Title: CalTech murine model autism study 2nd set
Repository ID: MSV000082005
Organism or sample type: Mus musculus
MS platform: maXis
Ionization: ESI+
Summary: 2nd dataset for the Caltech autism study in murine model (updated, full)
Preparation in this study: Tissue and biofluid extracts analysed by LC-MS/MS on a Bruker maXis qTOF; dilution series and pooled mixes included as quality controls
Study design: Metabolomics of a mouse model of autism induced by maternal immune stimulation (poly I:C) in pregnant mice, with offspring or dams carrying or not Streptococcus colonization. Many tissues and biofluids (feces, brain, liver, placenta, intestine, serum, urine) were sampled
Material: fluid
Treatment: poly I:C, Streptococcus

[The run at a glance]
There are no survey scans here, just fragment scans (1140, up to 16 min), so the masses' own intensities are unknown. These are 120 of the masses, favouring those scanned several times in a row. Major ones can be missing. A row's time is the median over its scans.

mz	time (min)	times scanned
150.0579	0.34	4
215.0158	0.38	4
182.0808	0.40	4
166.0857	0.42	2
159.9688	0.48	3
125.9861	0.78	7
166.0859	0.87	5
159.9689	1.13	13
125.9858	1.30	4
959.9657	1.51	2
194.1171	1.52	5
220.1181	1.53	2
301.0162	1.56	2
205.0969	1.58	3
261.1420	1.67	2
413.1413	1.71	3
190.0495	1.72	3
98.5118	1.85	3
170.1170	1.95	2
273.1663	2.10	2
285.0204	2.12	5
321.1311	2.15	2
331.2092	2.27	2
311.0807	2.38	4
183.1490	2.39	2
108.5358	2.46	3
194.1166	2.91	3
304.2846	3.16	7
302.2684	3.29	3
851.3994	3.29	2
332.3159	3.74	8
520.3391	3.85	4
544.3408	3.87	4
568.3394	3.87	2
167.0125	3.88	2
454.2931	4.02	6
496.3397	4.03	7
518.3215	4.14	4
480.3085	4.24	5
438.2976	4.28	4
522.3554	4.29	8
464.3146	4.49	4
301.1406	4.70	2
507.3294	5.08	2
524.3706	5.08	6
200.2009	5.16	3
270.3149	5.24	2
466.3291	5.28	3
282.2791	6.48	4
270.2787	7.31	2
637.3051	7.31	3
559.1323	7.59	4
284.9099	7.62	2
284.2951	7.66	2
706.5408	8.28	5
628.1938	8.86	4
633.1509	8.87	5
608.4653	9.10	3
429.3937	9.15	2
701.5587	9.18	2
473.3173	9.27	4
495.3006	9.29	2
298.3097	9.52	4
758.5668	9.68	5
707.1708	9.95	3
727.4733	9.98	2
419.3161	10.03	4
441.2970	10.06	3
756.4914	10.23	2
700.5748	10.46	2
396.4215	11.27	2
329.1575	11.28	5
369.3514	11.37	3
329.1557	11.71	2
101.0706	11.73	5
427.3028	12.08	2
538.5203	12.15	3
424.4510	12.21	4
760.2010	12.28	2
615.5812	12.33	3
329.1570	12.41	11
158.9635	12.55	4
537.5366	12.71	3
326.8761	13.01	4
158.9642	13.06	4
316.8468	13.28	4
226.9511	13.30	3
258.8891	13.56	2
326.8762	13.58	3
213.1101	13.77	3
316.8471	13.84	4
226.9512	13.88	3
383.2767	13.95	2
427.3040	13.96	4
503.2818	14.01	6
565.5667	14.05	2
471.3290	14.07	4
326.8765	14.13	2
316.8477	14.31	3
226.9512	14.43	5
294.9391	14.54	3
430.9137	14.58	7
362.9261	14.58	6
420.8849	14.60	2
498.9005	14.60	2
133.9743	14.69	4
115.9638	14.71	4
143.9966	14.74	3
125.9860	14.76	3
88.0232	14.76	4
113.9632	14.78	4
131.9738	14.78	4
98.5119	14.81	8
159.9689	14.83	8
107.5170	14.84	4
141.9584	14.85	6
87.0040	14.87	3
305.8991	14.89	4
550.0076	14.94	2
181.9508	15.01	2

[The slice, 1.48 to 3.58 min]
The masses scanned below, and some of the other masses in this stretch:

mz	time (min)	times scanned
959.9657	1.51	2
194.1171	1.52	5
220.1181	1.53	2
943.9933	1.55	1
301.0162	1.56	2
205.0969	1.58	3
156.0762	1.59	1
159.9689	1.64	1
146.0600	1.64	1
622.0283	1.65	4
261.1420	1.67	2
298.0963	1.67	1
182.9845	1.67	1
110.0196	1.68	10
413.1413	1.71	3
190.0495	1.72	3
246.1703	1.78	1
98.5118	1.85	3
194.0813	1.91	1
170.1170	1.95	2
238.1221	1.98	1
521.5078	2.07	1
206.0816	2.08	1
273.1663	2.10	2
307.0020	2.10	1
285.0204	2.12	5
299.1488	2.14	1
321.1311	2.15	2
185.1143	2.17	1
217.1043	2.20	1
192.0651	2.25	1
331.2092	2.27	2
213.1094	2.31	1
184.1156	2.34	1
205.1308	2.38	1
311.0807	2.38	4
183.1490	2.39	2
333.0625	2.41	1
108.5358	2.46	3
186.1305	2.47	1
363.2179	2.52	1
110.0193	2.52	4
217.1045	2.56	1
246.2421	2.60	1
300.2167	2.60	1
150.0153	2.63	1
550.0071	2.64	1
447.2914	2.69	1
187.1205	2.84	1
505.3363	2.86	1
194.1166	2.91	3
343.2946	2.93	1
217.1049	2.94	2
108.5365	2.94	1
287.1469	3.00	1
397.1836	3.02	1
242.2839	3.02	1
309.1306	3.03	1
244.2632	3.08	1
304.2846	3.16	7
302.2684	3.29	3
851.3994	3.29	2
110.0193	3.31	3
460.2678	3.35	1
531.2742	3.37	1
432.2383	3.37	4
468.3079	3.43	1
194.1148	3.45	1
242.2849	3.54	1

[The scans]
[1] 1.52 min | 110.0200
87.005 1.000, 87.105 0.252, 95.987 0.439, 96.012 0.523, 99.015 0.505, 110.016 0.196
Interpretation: Likely inorganic or metal-containing ion. This scan alone may not settle the call. (p = 0.78)

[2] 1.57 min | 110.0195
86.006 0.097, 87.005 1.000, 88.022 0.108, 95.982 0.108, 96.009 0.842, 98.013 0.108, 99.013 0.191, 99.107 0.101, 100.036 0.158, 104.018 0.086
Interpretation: Likely inorganic or metal-containing ion. (p = 0.81)

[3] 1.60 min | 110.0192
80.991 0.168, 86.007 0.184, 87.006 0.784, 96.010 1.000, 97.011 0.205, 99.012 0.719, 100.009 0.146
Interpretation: Likely inorganic or metal-containing ion. (p = 0.81)

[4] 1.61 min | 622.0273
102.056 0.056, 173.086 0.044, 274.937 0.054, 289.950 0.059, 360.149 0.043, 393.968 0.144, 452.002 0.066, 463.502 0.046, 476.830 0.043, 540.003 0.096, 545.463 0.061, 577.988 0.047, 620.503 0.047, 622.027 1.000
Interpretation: Formula: undetermined. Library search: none.

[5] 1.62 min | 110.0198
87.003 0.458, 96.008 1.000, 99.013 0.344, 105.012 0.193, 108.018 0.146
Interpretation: Likely inorganic or metal-containing ion. This scan alone may not settle the call. (p = 0.80)

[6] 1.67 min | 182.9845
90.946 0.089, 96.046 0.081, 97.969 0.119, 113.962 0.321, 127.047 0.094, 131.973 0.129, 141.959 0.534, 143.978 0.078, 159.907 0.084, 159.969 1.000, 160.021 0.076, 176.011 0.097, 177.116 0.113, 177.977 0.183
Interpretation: Likely inorganic or metal-containing ion. (p = 0.80)

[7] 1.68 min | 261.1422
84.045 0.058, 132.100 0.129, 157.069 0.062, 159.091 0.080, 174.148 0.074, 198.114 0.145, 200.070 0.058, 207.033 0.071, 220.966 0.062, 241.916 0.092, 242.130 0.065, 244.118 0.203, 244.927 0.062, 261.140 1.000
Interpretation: Losses from the precursor: C5H7NO3 to 132.100. Formula: undetermined. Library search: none.

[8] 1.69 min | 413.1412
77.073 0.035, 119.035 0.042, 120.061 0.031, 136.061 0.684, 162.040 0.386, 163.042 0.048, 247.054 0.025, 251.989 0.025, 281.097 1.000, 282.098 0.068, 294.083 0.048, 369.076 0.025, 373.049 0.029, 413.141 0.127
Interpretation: Losses from the precursor: C5H8O4 to 281.097. Tentatively N6-Threonylcarbamoyladenosine, CC(O)C(NC(=O)Nc1ncnc2c1ncn2C1OC(CO)C(O)C1O)C(=O)O (C15H20N6O8, [M+H]+). (p = 0.63). Likely class: Purine nucleosides.
Candidates for C15H20N6O8 [M+H]+, with the chance of each: N6-Threonylcarbamoyladenosine, CC(O)C(NC(=O)Nc1ncnc2c1ncn2C1OC(CO)C(O)C1O)C(=O)O: 0.63; not listed: 0.37

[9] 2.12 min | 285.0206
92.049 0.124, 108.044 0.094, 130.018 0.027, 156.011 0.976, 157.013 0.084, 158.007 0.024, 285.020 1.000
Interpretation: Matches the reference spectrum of Sulfachloropyridazine. Formula C10H9ClN4O2S, ion [M+H]+, structure Nc1ccc(S(=O)(=O)Nc2ccc(Cl)nn2)cc1. Ambiguous: Sulfaclozine (Nc1ccc(S(=O)(=O)Nc2cncc(Cl)n2)cc1) fits too. Compound class: Benzenoids > Benzene and substituted derivatives.

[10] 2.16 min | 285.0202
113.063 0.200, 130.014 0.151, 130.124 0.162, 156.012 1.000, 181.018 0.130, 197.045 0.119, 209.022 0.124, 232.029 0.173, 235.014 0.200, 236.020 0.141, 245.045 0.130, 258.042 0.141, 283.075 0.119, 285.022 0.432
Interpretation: Assigned product ions: 209.022 C8H6ClN4O+, 181.018 C6H5N4OS+, 156.012 C6H6NO2S+. [M+H]+ of C10H9ClN4O2S: Sulfachloropyridazine, Nc1ccc(S(=O)(=O)Nc2ccc(Cl)nn2)cc1, or an isomer much like it. (p = 0.99). Likely class: Benzene and substituted derivatives.
Candidates for C10H9ClN4O2S [M+H]+, with the chance of each: Sulfachloropyridazine, Nc1ccc(S(=O)(=O)Nc2ccc(Cl)nn2)cc1: 0.33; Sulfaclozine, Nc1ccc(S(=O)(=O)Nc2cncc(Cl)n2)cc1: 0.15; not listed: 0.52

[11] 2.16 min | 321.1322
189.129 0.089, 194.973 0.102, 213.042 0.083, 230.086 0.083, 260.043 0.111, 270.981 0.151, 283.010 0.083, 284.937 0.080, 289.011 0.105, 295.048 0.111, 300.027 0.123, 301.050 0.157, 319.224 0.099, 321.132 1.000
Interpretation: Best ion formula, uncertain: C15H22NaO6+. This ion alone may not settle the call.

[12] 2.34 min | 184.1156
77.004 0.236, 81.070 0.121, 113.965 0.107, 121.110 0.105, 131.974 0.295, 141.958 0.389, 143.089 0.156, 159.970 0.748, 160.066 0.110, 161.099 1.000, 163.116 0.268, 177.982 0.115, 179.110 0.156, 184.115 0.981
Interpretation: Formula: undetermined. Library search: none.

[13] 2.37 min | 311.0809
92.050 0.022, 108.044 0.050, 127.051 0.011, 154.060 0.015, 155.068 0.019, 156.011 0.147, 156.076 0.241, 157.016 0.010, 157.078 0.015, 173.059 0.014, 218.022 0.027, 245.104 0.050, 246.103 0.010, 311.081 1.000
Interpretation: [M+H]+ of C12H14N4O4S: Sulfadimethoxine, COc1cc(NS(=O)(=O)c2ccc(N)cc2)nc(OC)n1, or an isomer much like it. (p = 1.00). Likely class: Benzene and substituted derivatives.
Candidates for C12H14N4O4S [M+H]+, with the chance of each: Sulfadimethoxine, COc1cc(NS(=O)(=O)c2ccc(N)cc2)nc(OC)n1: 0.40; sulphamoprine, COc1cc(OC)nc(NS(=O)(=O)c2ccc(N)cc2)n1: 0.09; Sulfadoxine, COc1ncnc(NS(=O)(=O)c2ccc(N)cc2)c1OC: 0.05; not listed: 0.46

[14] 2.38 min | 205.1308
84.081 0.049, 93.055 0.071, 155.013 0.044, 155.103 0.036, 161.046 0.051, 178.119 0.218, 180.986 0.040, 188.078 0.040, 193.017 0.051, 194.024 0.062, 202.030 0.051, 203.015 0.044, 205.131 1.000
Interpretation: Losses from the precursor: HCN to 178.119. Ion formula C10H18N2NaO+; adduct and structure open. This ion alone may not settle the call.

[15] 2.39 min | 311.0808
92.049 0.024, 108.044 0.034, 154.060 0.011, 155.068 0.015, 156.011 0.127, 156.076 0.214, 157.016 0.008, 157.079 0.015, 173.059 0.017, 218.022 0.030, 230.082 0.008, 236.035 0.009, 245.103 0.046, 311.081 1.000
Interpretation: Level 2: Sulfadimethoxine | C12H14N4O4S | [M+H]+ | COc1cc(NS(=O)(=O)c2ccc(N)cc2)nc(OC)n1 Ambiguous: Sulfadoxine (COc1ncnc(NS(=O)(=O)c2ccc(N)cc2)c1OC) fits too. Compound class: Benzenoids / Benzene and substituted derivatives.

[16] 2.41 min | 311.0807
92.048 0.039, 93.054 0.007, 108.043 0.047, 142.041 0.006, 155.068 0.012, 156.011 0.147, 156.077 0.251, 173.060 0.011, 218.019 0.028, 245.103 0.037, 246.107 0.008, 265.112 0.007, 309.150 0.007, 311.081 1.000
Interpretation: [M+H]+ of Sulfadimethoxine (C12H14N4O4S); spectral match. COc1cc(NS(=O)(=O)c2ccc(N)cc2)nc(OC)n1 Isomers are not excluded. Compound class: Benzene and substituted derivatives.

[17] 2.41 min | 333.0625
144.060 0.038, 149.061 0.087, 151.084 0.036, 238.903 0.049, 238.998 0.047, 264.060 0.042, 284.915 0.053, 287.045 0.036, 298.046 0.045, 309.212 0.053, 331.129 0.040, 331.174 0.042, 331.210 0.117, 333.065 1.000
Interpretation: Appears at about the same time as scan 13, and together they fit one molecule, C12H14N4O4S, as [M+H]+ there and [M+Na]+ here. That would make the ion C12H14N4NaO4S+.

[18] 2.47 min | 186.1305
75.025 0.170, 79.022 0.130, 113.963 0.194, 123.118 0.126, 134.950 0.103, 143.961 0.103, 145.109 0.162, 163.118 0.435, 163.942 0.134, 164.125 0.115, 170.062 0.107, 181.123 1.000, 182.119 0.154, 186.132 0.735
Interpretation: Formula: undetermined. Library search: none.

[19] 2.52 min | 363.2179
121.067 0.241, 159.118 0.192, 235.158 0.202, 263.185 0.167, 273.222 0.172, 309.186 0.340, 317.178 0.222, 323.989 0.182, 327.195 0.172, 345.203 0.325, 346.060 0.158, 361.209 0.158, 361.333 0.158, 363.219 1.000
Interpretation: Losses from the precursor: 2 H2O to 327.195, C2H6O to 317.178, 3 H2O to 309.186. Ion C21H31O5+, likely [M+H]+ of C21H30O5; structure open. Much of the strong signal is not assigned to this ion.

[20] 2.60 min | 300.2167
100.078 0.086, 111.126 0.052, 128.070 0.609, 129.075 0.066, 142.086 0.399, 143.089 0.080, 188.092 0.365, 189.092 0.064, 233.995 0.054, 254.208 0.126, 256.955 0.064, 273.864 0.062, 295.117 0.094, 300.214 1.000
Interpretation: Tentative formulas, best first: C16H30NO4+ 0.53. The first would be C16H29NO4 as [M+H]+. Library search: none.

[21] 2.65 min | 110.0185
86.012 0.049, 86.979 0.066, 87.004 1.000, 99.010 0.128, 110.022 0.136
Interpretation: Likely inorganic or metal-containing ion. This scan alone may not settle the call. (p = 0.78)

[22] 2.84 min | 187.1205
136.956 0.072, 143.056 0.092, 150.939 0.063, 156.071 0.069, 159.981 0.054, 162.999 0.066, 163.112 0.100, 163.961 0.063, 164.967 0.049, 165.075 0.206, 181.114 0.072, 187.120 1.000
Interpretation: Ion formula C10H16N2Na+; adduct and structure open. This ion alone may not settle the call.

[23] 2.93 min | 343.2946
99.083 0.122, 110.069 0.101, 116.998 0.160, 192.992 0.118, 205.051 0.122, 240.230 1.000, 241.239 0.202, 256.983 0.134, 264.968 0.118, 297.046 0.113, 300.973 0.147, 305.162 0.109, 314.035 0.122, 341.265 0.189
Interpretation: Best ion formula, uncertain: C19H39N2O3+. Much of the strong signal is not assigned to this ion.

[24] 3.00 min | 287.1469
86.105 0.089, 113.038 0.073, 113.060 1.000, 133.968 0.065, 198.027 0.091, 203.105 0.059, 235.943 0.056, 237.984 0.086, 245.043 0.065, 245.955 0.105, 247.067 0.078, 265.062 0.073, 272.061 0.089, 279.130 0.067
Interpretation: Tentatively C=C(C)C(=O)OCCOCCOCCOC(=O)C(=C)C (C14H22O6, [M+H]+). This scan alone may not settle the call. (p = 0.66).
Candidates for C14H22O6 [M+H]+, with the chance of each: C=C(C)C(=O)OCCOCCOCCOC(=O)C(=C)C: 0.66; not listed: 0.34

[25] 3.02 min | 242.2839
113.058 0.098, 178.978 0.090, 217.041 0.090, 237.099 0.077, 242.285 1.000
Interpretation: Best ion formula, uncertain: C16H36N+.

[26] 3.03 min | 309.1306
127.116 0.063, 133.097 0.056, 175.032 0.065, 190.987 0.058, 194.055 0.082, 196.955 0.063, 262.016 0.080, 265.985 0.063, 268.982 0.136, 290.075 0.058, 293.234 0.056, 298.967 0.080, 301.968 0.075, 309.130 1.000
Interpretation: Elutes with scan 24, and together they fit one molecule, C14H22O6, as [M+H]+ there and [M+Na]+ here. The ion is then C14H22NaO6+.

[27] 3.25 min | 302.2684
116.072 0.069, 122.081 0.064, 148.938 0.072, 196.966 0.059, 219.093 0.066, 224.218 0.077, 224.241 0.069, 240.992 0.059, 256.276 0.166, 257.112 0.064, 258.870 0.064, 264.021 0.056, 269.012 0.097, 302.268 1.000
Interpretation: Ion formula C17H36NO3+; adduct and structure open. This scan alone may not settle the call.

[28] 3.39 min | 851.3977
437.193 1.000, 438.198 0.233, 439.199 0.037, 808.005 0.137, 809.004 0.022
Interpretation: Best ion formula, uncertain: C48H60NaO12+. (p = 0.79)

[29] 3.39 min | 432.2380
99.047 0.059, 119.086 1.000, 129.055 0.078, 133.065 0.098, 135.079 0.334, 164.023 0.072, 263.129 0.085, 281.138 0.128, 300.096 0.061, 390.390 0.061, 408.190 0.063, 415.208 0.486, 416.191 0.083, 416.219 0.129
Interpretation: Ion formula C24H34NO6+; adduct and structure open. (p = 0.90)

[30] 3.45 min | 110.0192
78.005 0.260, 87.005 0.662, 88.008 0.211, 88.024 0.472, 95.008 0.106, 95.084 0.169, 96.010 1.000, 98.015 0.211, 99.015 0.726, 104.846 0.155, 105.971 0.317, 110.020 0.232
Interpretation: Likely inorganic or metal-containing ion. This scan alone may not settle the call. (p = 0.79)

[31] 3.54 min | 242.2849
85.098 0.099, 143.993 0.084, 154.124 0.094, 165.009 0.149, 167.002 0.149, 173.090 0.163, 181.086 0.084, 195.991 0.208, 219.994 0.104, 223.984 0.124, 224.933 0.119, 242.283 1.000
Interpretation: Best ion formula, uncertain: C16H36N+.

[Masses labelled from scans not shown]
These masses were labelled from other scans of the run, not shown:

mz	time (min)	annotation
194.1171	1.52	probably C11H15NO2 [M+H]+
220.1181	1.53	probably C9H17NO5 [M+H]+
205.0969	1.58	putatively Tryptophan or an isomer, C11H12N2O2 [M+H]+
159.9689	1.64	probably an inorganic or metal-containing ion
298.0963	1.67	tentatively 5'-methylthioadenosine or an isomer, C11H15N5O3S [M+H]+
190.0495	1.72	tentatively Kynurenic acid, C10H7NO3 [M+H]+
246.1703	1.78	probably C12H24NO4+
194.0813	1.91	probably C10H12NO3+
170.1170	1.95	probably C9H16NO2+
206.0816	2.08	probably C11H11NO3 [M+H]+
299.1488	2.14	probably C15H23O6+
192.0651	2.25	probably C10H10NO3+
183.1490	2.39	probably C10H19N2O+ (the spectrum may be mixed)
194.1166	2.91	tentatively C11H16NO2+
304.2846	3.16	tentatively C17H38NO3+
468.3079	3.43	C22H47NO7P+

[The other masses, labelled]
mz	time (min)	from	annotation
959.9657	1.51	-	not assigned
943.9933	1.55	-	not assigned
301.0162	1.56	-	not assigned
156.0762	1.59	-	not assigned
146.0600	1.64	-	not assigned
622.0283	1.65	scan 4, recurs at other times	not assigned (perhaps background, or a peak's tail)
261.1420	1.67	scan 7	not assigned
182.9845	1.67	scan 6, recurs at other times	probably an inorganic or metal-containing ion (perhaps background, or a peak's tail)
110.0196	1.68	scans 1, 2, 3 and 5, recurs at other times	probably an inorganic or metal-containing ion (perhaps background, or a peak's tail)
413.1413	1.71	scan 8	tentatively N6-Threonylcarbamoyladenosine, C15H20N6O8 [M+H]+
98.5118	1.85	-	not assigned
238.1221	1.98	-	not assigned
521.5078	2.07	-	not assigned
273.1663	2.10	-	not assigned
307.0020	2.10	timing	probably [M+Na]+ of the molecule that gives 285.0204 (putatively Sulfachloropyridazine or an isomer), often an added standard
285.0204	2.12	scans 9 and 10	putatively Sulfachloropyridazine or an isomer, C10H9ClN4O2S [M+H]+, often an added standard
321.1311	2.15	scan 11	tentatively C15H22NaO6+
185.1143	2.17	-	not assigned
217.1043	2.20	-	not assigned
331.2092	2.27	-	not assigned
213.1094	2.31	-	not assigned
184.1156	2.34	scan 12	not assigned
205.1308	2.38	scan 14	probably C10H18N2NaO+
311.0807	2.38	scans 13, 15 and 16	Sulfadimethoxine or an isomer, C12H14N4O4S [M+H]+, often an added standard
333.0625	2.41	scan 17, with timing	probably [M+Na]+ of the molecule that gives 311.0807 (Sulfadimethoxine or an isomer), often an added standard
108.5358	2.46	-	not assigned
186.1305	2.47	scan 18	not assigned
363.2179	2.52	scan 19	probably C21H30O5 [M+H]+ (the spectrum may be mixed)
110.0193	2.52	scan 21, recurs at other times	probably an inorganic or metal-containing ion (perhaps background, or a peak's tail)
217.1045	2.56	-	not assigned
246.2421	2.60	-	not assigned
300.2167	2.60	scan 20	not assigned
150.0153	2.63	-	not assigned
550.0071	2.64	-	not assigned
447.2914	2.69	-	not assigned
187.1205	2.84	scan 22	probably C10H16N2Na+
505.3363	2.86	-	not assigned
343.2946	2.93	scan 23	tentatively C19H39N2O3+ (the spectrum may be mixed)
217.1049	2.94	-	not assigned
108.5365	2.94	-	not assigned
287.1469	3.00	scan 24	tentatively C=C(C)C(=O)OCCOCCOCCOC(=O)C(=C)C, C14H22O6 [M+H]+, usually a lab contaminant
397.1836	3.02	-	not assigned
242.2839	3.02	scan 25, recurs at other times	tentatively C16H36N+ (perhaps background, or a peak's tail)
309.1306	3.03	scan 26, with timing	probably [M+Na]+ of the molecule that gives 287.1469 (tentatively C=C(C)C(=O)OCCOCCOCCOC(=O)C(=C)C), usually a lab contaminant
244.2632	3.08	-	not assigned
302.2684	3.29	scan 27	probably C17H36NO3+
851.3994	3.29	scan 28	tentatively C48H60NaO12+
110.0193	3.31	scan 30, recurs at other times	probably an inorganic or metal-containing ion (perhaps background, or a peak's tail)
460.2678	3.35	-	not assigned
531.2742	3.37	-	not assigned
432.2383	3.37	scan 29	C24H34NO6+
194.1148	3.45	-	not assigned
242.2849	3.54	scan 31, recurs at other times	tentatively C16H36N+ (perhaps background, or a peak's tail)

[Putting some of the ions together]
- At 2.12 min, 2 masses probably come from one molecule, putatively Sulfachloropyridazine or an isomer (C10H9ClN4O2S), often an added standard: 285.0204 [M+H]+ and 307.0020 [M+Na]+.
- At 2.38 min, 2 masses probably come from one molecule, Sulfadimethoxine or an isomer (C12H14N4O4S), often an added standard: 311.0807 [M+H]+ and 333.0625 [M+Na]+.
- At 3.00 min, 2 masses probably come from one molecule, tentatively C=C(C)C(=O)OCCOCCOCCOC(=O)C(=C)C (C14H22O6), usually a lab contaminant: 287.1469 [M+H]+ and 309.1306 [M+Na]+.